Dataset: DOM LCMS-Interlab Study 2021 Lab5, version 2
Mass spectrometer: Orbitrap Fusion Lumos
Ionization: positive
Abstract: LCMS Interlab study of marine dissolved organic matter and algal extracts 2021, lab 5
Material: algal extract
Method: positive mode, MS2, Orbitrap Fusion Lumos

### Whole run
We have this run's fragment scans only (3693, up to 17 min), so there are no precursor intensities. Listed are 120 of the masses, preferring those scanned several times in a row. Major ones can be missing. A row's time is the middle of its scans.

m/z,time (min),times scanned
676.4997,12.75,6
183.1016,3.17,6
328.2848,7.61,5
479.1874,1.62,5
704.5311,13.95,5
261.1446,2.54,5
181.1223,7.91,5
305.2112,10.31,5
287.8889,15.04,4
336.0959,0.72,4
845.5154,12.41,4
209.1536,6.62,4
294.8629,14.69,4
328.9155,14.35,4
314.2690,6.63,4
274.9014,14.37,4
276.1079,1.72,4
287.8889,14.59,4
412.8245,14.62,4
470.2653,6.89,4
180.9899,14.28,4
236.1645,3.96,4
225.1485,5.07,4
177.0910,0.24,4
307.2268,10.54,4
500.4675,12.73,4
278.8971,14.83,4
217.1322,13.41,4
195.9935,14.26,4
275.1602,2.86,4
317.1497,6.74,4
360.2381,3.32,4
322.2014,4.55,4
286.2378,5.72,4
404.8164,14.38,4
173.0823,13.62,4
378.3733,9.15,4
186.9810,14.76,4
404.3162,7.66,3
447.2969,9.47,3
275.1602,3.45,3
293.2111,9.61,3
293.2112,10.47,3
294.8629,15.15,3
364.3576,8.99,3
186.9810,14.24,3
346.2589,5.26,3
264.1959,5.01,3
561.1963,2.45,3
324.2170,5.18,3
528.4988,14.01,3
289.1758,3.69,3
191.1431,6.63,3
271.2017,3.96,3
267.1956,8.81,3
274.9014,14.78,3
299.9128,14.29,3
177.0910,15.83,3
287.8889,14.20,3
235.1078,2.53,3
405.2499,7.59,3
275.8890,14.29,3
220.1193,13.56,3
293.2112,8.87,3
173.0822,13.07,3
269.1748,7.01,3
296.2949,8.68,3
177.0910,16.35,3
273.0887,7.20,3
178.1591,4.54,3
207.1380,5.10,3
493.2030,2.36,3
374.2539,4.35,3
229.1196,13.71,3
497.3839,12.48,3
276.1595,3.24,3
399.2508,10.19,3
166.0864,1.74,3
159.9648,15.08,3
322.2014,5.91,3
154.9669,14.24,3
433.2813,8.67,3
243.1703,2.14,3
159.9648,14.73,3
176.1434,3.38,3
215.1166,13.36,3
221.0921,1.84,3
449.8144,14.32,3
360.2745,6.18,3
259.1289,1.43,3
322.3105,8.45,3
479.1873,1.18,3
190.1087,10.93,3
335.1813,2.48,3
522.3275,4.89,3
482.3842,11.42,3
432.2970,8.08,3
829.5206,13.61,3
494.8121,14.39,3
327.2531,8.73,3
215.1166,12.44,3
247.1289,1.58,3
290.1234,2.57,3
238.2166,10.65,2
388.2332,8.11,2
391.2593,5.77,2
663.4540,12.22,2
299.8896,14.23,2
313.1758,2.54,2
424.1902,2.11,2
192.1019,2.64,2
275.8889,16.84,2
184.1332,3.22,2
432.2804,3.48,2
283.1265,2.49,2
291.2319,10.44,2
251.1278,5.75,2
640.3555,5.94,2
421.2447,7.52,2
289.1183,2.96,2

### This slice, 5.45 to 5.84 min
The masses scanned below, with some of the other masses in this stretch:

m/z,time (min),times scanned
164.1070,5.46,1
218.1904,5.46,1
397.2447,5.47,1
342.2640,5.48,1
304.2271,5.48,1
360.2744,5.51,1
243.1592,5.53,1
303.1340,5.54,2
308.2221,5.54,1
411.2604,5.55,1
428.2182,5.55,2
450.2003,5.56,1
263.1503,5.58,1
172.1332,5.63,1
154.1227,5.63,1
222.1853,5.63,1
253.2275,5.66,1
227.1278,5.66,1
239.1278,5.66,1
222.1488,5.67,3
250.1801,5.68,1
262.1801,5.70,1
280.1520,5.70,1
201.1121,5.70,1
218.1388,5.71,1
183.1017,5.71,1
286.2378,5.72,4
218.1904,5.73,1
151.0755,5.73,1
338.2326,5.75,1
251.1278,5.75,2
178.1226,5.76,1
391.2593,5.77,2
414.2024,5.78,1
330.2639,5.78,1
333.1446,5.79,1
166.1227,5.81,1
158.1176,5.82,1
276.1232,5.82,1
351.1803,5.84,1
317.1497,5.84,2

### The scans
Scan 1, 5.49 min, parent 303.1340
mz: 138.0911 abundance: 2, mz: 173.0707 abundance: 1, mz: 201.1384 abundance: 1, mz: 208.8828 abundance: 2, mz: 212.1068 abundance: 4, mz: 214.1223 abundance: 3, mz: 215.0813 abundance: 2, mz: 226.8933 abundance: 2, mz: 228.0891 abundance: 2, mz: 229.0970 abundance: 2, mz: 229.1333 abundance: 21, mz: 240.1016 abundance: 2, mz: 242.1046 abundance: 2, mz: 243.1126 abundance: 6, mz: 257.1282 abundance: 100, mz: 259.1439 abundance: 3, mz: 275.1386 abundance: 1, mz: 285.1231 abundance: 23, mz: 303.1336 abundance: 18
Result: Ion formula C16H19N2O4+; adduct and structure open. Estimated probability 1.00.
Assigned peaks:
- 229.1333 = C14H17N2O+
- 243.1126 = C14H15N2O2+
- 257.1282 = C15H17N2O2+
- 285.1231 = C16H17N2O3+
- 303.1336 = precursor

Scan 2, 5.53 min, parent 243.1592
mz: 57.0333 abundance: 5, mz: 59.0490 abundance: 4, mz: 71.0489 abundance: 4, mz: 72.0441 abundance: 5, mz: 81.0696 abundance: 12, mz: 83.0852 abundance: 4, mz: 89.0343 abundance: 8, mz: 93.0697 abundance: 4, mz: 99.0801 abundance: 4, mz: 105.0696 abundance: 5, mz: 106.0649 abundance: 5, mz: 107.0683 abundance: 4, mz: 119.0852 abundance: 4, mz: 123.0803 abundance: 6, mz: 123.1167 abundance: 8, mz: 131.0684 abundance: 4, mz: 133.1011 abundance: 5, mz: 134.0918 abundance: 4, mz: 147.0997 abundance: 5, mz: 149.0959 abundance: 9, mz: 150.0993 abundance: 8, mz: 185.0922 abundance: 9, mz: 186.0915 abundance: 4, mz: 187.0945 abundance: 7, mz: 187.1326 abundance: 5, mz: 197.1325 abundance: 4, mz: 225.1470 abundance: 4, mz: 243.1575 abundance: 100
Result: Best ion formula, uncertain: C13H23O4+. Estimated probability 0.65.
Assigned peaks:
- 57.0333 = C3H5O+
- 59.0490 = C3H7O+
- 71.0489 = C4H7O+
- 81.0696 = C6H9+
- 83.0852 = C6H11+
- 93.0697 = C7H9+
- 99.0801 = C6H11O+
- 105.0696 = C8H9+
- 119.0852 = C9H11+
- 123.0803 = C8H11O+
- 123.1167 = C9H15+
- 133.1011 = C10H13+
- 149.0959 = C10H13O+
- 187.1326 = C10H19O3+
- 243.1575 = precursor

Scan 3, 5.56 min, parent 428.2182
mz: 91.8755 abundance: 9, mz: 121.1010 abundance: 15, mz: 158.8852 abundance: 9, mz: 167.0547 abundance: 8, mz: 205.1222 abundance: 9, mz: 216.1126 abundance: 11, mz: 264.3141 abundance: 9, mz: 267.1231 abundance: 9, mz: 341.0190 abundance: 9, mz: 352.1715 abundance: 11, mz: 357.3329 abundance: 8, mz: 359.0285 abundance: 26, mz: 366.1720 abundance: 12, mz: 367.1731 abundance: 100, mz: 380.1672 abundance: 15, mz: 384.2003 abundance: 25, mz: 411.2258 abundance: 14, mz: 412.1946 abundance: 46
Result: Ion formula C23H30N3O5+; adduct and structure open. A better scan would help confirm this. Much of the strong signal is not assigned to this ion.

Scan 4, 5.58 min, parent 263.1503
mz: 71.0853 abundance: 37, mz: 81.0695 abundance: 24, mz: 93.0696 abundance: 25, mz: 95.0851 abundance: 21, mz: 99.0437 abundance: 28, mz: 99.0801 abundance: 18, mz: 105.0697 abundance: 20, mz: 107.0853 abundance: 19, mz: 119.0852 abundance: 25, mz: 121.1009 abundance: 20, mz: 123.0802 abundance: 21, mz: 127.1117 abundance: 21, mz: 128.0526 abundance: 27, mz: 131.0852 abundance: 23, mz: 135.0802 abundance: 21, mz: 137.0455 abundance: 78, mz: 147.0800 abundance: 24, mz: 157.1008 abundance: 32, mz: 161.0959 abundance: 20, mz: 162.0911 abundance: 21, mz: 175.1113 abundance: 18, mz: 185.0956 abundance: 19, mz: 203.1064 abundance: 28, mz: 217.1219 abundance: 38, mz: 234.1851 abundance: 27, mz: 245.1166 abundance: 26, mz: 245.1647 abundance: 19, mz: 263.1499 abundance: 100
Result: Fragments with one fitting formula: 157.1008 C12H13+, 137.0455 C5H5N4O+, 131.0852 C10H11+, 127.1117 C8H15O+, 121.1009 C9H13+, 119.0852 C9H11+, 107.0853 C8H11+, 105.0697 C8H9+, 99.0801 C6H11O+, 99.0437 C5H7O2+, 95.0851 C7H11+, 93.0696 C7H9+, 81.0695 C6H9+, 71.0853 C5H11+.

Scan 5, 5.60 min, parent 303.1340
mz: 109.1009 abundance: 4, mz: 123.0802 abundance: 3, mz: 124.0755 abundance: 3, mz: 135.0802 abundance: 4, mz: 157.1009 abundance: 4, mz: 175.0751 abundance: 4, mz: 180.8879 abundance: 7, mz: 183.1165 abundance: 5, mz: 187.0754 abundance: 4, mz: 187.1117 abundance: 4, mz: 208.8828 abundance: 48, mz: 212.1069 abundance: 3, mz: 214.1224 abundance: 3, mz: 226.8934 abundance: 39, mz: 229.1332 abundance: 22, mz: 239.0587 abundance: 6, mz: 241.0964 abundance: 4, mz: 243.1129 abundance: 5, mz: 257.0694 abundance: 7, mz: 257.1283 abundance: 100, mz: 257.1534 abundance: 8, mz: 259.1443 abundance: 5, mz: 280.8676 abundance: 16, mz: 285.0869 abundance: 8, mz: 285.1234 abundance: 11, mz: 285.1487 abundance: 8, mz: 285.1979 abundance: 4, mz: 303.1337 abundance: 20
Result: Best ion formula, uncertain: C16H19N2O4+. Estimated probability 0.65.
Assigned peaks:
- 109.1009 = C8H13+
- 135.0802 = C9H11O+
- 183.1165 = C14H15+
- 229.1332 = C14H17N2O+
- 243.1129 = C14H15N2O2+
- 257.1283 = C15H17N2O2+
- 259.1443 = C15H19N2O2+
- 285.1234 = C16H17N2O3+
- 303.1337 = precursor

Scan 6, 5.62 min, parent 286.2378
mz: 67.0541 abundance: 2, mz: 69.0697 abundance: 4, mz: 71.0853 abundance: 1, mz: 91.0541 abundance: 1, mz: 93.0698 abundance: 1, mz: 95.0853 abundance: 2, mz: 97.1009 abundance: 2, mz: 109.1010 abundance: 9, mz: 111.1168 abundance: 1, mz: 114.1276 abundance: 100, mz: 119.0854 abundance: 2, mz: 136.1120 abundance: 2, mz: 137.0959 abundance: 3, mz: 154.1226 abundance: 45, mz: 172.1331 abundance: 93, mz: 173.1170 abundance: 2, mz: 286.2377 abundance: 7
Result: Likely formula C16H31NO3 ([M+H]+, ion C16H32NO3+). Estimated probability 0.72.
Assigned peaks:
- 109.1010 = C8H13+
- 114.1276 = C7H16N+
- 154.1226 = C9H16NO+
- 172.1331 = C9H18NO2+
- 286.2377 = precursor

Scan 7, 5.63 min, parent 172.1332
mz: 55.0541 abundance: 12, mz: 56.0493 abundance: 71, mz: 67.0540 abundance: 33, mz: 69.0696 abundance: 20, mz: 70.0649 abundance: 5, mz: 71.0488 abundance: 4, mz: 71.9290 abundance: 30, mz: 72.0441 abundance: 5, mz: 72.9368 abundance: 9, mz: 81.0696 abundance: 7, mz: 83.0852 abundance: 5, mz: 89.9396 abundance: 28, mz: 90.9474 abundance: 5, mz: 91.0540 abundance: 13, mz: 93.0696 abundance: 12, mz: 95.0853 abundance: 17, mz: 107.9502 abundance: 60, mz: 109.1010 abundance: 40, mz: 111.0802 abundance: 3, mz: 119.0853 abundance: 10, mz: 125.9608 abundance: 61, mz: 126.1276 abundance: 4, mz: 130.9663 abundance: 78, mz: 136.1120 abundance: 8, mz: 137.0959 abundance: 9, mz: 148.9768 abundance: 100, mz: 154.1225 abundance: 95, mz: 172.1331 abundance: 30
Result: Likely formula C9H17NO2 ([M+H]+, ion C9H18NO2+). Much of the strong signal is not assigned to this ion.

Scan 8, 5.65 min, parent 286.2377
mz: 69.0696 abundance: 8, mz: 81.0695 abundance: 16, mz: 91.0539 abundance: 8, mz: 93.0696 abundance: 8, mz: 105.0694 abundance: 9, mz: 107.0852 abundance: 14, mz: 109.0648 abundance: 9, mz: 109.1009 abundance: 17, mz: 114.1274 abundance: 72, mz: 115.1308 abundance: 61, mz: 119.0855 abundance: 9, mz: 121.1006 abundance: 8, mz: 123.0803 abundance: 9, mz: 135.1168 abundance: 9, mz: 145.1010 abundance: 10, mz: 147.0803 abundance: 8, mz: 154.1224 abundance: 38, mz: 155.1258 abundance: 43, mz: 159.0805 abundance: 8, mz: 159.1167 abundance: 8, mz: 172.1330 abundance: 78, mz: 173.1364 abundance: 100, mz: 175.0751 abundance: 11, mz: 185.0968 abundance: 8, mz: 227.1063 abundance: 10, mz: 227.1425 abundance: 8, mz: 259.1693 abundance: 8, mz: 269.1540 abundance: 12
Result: Ion formula C16H32NO3+; adduct and structure open. A better scan would help confirm this. Estimated probability 0.97.
Assigned peaks:
- 69.0696 = C5H9+
- 81.0695 = C6H9+
- 91.0539 = C7H7+
- 93.0696 = C7H9+
- 105.0694 = C8H9+
- 107.0852 = C8H11+
- 109.0648 = C7H9O+
- 109.1009 = C8H13+
- 114.1274 = C7H16N+
- 119.0855 = C9H11+
- 121.1006 = C9H13+
- 123.0803 = C8H11O+
- 135.1168 = C10H15+
- 145.1010 = C11H13+
- 147.0803 = C10H11O+
- 154.1224 = C9H16NO+
- 172.1330 = C9H18NO2+

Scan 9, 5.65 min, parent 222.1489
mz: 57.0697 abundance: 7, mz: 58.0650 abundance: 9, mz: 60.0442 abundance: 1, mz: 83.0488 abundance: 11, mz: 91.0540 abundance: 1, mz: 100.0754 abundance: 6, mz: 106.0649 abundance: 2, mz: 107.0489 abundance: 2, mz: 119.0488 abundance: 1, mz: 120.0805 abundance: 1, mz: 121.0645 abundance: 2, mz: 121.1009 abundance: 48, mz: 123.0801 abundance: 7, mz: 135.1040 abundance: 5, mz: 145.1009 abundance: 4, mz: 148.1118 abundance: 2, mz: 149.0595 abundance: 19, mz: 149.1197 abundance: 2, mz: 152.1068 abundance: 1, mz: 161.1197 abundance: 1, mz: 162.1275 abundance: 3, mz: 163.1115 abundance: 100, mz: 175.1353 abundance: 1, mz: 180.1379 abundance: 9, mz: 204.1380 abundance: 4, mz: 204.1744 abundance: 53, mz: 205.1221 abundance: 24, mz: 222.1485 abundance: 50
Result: Ion formula C13H20NO2+; adduct and structure open. Estimated probability 0.99.
Assigned peaks:
- 57.0697 = C4H9+
- 58.0650 = C3H8N+
- 83.0488 = C5H7O+
- 100.0754 = C5H10NO+
- 121.1009 = C9H13+
- 123.0801 = C8H11O+
- 149.0595 = C9H9O2+
- 163.1115 = C11H15O+
- 180.1379 = C11H18NO+
- 205.1221 = C13H17O2+
- 222.1485 = precursor

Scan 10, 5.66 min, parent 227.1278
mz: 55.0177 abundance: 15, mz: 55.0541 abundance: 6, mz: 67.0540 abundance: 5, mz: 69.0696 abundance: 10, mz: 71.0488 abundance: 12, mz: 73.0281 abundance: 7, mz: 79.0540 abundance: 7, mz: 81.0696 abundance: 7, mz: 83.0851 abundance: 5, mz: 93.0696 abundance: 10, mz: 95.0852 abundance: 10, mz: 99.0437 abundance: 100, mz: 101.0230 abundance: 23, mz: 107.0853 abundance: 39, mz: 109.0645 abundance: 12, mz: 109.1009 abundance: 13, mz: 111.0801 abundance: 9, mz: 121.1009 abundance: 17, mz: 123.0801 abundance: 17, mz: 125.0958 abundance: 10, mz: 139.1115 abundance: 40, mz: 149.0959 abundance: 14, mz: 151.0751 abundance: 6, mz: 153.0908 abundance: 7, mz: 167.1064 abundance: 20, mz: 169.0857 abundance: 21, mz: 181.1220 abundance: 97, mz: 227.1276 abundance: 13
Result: Likely formula C12H18O4 ([M+H]+, ion C12H19O4+). Estimated probability 0.81.
Assigned peaks:
- 55.0177 = C3H3O+
- 55.0541 = C4H7+
- 67.0540 = C5H7+
- 69.0696 = C5H9+
- 71.0488 = C4H7O+
- 73.0281 = C3H5O2+
- 79.0540 = C6H7+
- 81.0696 = C6H9+
- 83.0851 = C6H11+
- 93.0696 = C7H9+
- 95.0852 = C7H11+
- 99.0437 = C5H7O2+
- 101.0230 = C4H5O3+
- 107.0853 = C8H11+
- 109.0645 = C7H9O+
- 109.1009 = C8H13+
- 111.0801 = C7H11O+
- 121.1009 = C9H13+
- 123.0801 = C8H11O+
- 125.0958 = C8H13O+
- 139.1115 = C9H15O+
- 149.0959 = C10H13O+
- 151.0751 = C9H11O2+
- 153.0908 = C9H13O2+
- 167.1064 = C10H15O2+
- 169.0857 = C9H13O3+
- 181.1220 = C11H17O2+
- 227.1276 = precursor

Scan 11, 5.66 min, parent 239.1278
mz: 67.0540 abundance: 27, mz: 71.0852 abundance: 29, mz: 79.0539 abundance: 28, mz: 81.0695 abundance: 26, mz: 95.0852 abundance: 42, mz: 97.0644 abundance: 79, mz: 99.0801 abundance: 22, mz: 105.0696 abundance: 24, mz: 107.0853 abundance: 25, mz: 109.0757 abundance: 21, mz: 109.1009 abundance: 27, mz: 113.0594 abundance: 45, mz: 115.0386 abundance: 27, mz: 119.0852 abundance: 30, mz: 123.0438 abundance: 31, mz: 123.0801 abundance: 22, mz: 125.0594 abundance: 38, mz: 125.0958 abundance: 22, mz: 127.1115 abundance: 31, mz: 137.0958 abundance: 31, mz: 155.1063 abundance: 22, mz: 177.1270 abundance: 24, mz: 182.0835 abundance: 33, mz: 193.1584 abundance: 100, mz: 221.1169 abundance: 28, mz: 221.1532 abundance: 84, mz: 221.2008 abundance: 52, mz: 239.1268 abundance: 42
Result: Best ion formula, uncertain: C13H19O4+. Estimated probability 0.79.
Assigned peaks:
- 67.0540 = C5H7+
- 71.0852 = C5H11+
- 79.0539 = C6H7+
- 81.0695 = C6H9+
- 95.0852 = C7H11+
- 97.0644 = C6H9O+
- 99.0801 = C6H11O+
- 105.0696 = C8H9+
- 107.0853 = C8H11+
- 109.1009 = C8H13+
- 113.0594 = C6H9O2+
- 115.0386 = C5H7O3+
- 119.0852 = C9H11+
- 123.0438 = C7H7O2+
- 123.0801 = C8H11O+
- 125.0594 = C7H9O2+
- 125.0958 = C8H13O+
- 127.1115 = C8H15O+
- 137.0958 = C9H13O+
- 155.1063 = C9H15O2+
- 177.1270 = C12H17O+
- 221.1169 = C13H17O3+
- 239.1268 = precursor

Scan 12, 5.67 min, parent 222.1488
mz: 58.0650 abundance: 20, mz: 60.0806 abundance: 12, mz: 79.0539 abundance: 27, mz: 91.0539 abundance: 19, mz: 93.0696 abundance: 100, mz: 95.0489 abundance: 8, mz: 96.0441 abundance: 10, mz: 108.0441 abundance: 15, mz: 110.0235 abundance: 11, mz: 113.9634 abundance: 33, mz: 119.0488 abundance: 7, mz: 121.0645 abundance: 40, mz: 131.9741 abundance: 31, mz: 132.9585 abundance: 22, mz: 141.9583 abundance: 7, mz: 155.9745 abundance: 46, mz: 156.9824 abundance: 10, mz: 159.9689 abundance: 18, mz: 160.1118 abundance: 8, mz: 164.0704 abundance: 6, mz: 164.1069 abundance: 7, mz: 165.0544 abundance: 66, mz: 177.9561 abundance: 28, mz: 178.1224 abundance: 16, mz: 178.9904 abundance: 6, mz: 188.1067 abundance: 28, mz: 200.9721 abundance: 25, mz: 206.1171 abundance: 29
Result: Ion formula C13H20NO2+; adduct and structure open. Estimated probability 0.93.
Assigned peaks:
- 58.0650 = C3H8N+
- 60.0806 = C3H10N+
- 79.0539 = C6H7+
- 91.0539 = C7H7+
- 93.0696 = C7H9+
- 95.0489 = C6H7O+
- 96.0441 = C5H6NO+
- 108.0441 = C6H6NO+
- 110.0235 = C5H4NO2+
- 119.0488 = C8H7O+
- 121.0645 = C8H9O+
- 160.1118 = C11H14N+
- 164.0704 = C9H10NO2+
- 164.1069 = C10H14NO+
- 178.1224 = C11H16NO+
- 188.1067 = C12H14NO+
- 206.1171 = C12H16NO2+

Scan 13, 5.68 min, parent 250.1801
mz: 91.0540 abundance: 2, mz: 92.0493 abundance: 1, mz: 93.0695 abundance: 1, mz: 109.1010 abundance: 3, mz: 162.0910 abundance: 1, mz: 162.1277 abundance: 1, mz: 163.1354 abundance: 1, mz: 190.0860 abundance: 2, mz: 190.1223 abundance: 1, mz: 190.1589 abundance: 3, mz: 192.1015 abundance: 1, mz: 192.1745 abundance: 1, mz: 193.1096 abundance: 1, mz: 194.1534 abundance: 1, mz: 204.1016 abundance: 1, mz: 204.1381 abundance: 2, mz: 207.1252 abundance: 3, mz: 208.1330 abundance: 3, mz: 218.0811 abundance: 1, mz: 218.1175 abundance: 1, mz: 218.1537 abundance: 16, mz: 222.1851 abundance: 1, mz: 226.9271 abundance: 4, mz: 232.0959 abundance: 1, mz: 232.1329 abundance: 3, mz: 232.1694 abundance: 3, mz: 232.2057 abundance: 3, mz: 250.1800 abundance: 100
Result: Ion formula C15H24NO2+; adduct and structure open. Estimated probability 0.97.
Assigned peaks:
- 91.0540 = C7H7+
- 92.0493 = C6H6N+
- 93.0695 = C7H9+
- 109.1010 = C8H13+
- 162.0910 = C10H12NO+
- 162.1277 = C11H16N+
- 190.1223 = C12H16NO+
- 190.1589 = C13H20N+
- 192.1015 = C11H14NO2+
- 192.1745 = C13H22N+
- 194.1534 = C12H20NO+
- 204.1381 = C13H18NO+
- 207.1252 = C12H17NO2+•
- 208.1330 = C12H18NO2+
- 218.1537 = C14H20NO+
- 222.1851 = C14H24NO+
- 232.1694 = C15H22NO+
- 250.1800 = precursor

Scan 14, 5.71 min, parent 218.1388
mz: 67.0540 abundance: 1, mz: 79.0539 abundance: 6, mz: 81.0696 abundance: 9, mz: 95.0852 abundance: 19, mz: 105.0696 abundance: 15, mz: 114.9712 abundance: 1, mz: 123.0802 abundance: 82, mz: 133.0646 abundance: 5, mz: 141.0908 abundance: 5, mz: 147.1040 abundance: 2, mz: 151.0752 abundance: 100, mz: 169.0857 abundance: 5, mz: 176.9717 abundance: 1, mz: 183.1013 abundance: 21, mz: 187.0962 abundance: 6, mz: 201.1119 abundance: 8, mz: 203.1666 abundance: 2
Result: Ion formula C10H20NO4+; adduct and structure open. Estimated probability 1.00.
Assigned peaks:
- 79.0539 = C6H7+
- 81.0696 = C6H9+
- 95.0852 = C7H11+
- 105.0696 = C8H9+
- 123.0802 = C8H11O+
- 133.0646 = C9H9O+
- 141.0908 = C8H13O2+
- 151.0752 = C9H11O2+
- 169.0857 = C9H13O3+
- 183.1013 = C10H15O3+
- 187.0962 = C9H15O4+
- 201.1119 = C10H17O4+

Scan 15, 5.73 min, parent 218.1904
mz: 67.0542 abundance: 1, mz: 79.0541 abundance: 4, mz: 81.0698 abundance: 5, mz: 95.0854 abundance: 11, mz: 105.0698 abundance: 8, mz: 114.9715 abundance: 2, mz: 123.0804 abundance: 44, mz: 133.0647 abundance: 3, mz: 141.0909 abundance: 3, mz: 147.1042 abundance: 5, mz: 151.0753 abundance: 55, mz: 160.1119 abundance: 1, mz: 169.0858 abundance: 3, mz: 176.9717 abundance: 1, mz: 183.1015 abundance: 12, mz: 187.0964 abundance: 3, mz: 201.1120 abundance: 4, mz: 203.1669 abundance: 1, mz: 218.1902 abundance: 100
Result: Fragments with one fitting formula: 105.0698 C8H9+, 95.0854 C7H11+, 81.0698 C6H9+, 79.0541 C6H7+.

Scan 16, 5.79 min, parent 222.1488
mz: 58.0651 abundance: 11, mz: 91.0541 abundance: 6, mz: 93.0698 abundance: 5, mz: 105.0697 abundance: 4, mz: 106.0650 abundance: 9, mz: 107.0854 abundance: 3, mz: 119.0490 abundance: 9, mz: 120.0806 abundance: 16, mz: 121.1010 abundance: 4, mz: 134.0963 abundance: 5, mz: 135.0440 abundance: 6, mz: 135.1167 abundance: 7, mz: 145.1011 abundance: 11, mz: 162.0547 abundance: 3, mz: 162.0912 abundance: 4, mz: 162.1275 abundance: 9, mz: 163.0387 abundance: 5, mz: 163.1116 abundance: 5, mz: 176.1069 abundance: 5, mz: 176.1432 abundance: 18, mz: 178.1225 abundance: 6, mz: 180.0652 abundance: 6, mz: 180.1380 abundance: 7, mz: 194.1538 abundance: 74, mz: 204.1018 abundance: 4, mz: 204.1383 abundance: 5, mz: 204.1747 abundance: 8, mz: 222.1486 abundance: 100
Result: Ion formula C13H20NO2+; adduct and structure open. Estimated probability 0.97.
Assigned peaks:
- 58.0651 = C3H8N+
- 91.0541 = C7H7+
- 93.0698 = C7H9+
- 105.0697 = C8H9+
- 106.0650 = C7H8N+
- 107.0854 = C8H11+
- 119.0490 = C8H7O+
- 120.0806 = C8H10N+
- 121.1010 = C9H13+
- 134.0963 = C9H12N+
- 135.0440 = C8H7O2+
- 135.1167 = C10H15+
- 145.1011 = C11H13+
- 162.0912 = C10H12NO+
- 162.1275 = C11H16N+
- 163.1116 = C11H15O+
- 176.1069 = C11H14NO+
- 176.1432 = C12H18N+
- 178.1225 = C11H16NO+
- 180.1380 = C11H18NO+
- 194.1538 = C12H20NO+
- 204.1383 = C13H18NO+
- 222.1486 = precursor

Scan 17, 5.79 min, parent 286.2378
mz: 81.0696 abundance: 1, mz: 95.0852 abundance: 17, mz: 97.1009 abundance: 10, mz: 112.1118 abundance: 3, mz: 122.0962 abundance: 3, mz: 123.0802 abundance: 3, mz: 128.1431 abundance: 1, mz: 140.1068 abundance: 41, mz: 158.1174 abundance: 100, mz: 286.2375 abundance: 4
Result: Likely formula C16H31NO3 ([M+H]+, ion C16H32NO3+). Estimated probability 0.76.
Assigned peaks:
- 95.0852 = C7H11+
- 97.1009 = C7H13+
- 140.1068 = C8H14NO+
- 158.1174 = C8H16NO2+
- 286.2375 = precursor

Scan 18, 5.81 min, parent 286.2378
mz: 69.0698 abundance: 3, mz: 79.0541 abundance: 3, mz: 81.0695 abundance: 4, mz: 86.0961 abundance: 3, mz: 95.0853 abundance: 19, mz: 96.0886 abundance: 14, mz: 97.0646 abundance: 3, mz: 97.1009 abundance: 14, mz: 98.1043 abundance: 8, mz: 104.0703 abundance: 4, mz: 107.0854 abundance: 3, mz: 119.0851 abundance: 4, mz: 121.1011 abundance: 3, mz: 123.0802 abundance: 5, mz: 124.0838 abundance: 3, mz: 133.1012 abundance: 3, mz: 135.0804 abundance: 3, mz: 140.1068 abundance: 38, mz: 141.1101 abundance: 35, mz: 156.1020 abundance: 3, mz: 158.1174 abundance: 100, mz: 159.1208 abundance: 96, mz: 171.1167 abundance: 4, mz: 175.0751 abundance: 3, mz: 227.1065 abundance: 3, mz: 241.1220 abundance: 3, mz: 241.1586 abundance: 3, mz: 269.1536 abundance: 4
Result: Ion formula C16H32NO3+; adduct and structure open. A better scan would help confirm this. Estimated probability 0.97.
Assigned peaks:
- 81.0695 = C6H9+
- 95.0853 = C7H11+
- 97.1009 = C7H13+
- 104.0703 = C4H10NO2+
- 123.0802 = C8H11O+
- 140.1068 = C8H14NO+
- 158.1174 = C8H16NO2+

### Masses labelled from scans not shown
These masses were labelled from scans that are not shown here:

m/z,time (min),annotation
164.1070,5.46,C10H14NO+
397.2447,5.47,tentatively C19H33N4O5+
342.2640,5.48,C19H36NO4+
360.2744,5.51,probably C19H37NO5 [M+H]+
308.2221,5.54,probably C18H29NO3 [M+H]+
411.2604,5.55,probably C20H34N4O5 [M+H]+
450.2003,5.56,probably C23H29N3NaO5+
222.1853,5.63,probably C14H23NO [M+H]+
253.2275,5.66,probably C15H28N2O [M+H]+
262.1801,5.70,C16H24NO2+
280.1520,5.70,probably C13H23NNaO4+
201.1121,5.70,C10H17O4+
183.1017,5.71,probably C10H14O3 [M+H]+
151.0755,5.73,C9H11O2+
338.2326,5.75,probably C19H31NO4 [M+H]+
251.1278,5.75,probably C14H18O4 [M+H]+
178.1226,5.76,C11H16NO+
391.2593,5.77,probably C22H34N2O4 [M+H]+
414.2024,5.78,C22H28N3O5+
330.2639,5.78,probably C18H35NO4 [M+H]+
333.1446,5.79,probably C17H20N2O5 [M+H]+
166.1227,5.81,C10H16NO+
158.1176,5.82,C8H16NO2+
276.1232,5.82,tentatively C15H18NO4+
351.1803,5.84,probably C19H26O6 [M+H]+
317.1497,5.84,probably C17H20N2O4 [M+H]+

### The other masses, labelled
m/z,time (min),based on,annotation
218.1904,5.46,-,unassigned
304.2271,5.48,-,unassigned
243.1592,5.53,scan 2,tentatively C13H23O4+
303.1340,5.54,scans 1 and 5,C16H19N2O4+
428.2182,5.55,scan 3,probably C23H30N3O5+ (the spectrum may be mixed)
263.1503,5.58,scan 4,unassigned
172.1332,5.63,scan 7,probably C9H17NO2 [M+H]+ (the spectrum may be mixed)
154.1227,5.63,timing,probably [M+H-H2O]+ of the molecule that gives 172.1332 (C9H17NO2)
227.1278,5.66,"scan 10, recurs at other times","probably C12H18O4 [M+H]+ (perhaps background, or a peak's tail)"
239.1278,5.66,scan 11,tentatively C13H19O4+
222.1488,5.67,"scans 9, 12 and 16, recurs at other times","C13H20NO2+ (perhaps background, or a peak's tail)"
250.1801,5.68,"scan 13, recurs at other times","C15H24NO2+ (perhaps background, or a peak's tail)"
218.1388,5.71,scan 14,C10H20NO4+
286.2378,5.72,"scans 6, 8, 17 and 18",probably C16H31NO3 [M+H]+
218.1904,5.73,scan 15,unassigned

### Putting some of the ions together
- At 5.63 min, 2 masses probably come from one molecule, C9H17NO2: 172.1332 [M+H]+ and 154.1227 [M+H-H2O]+.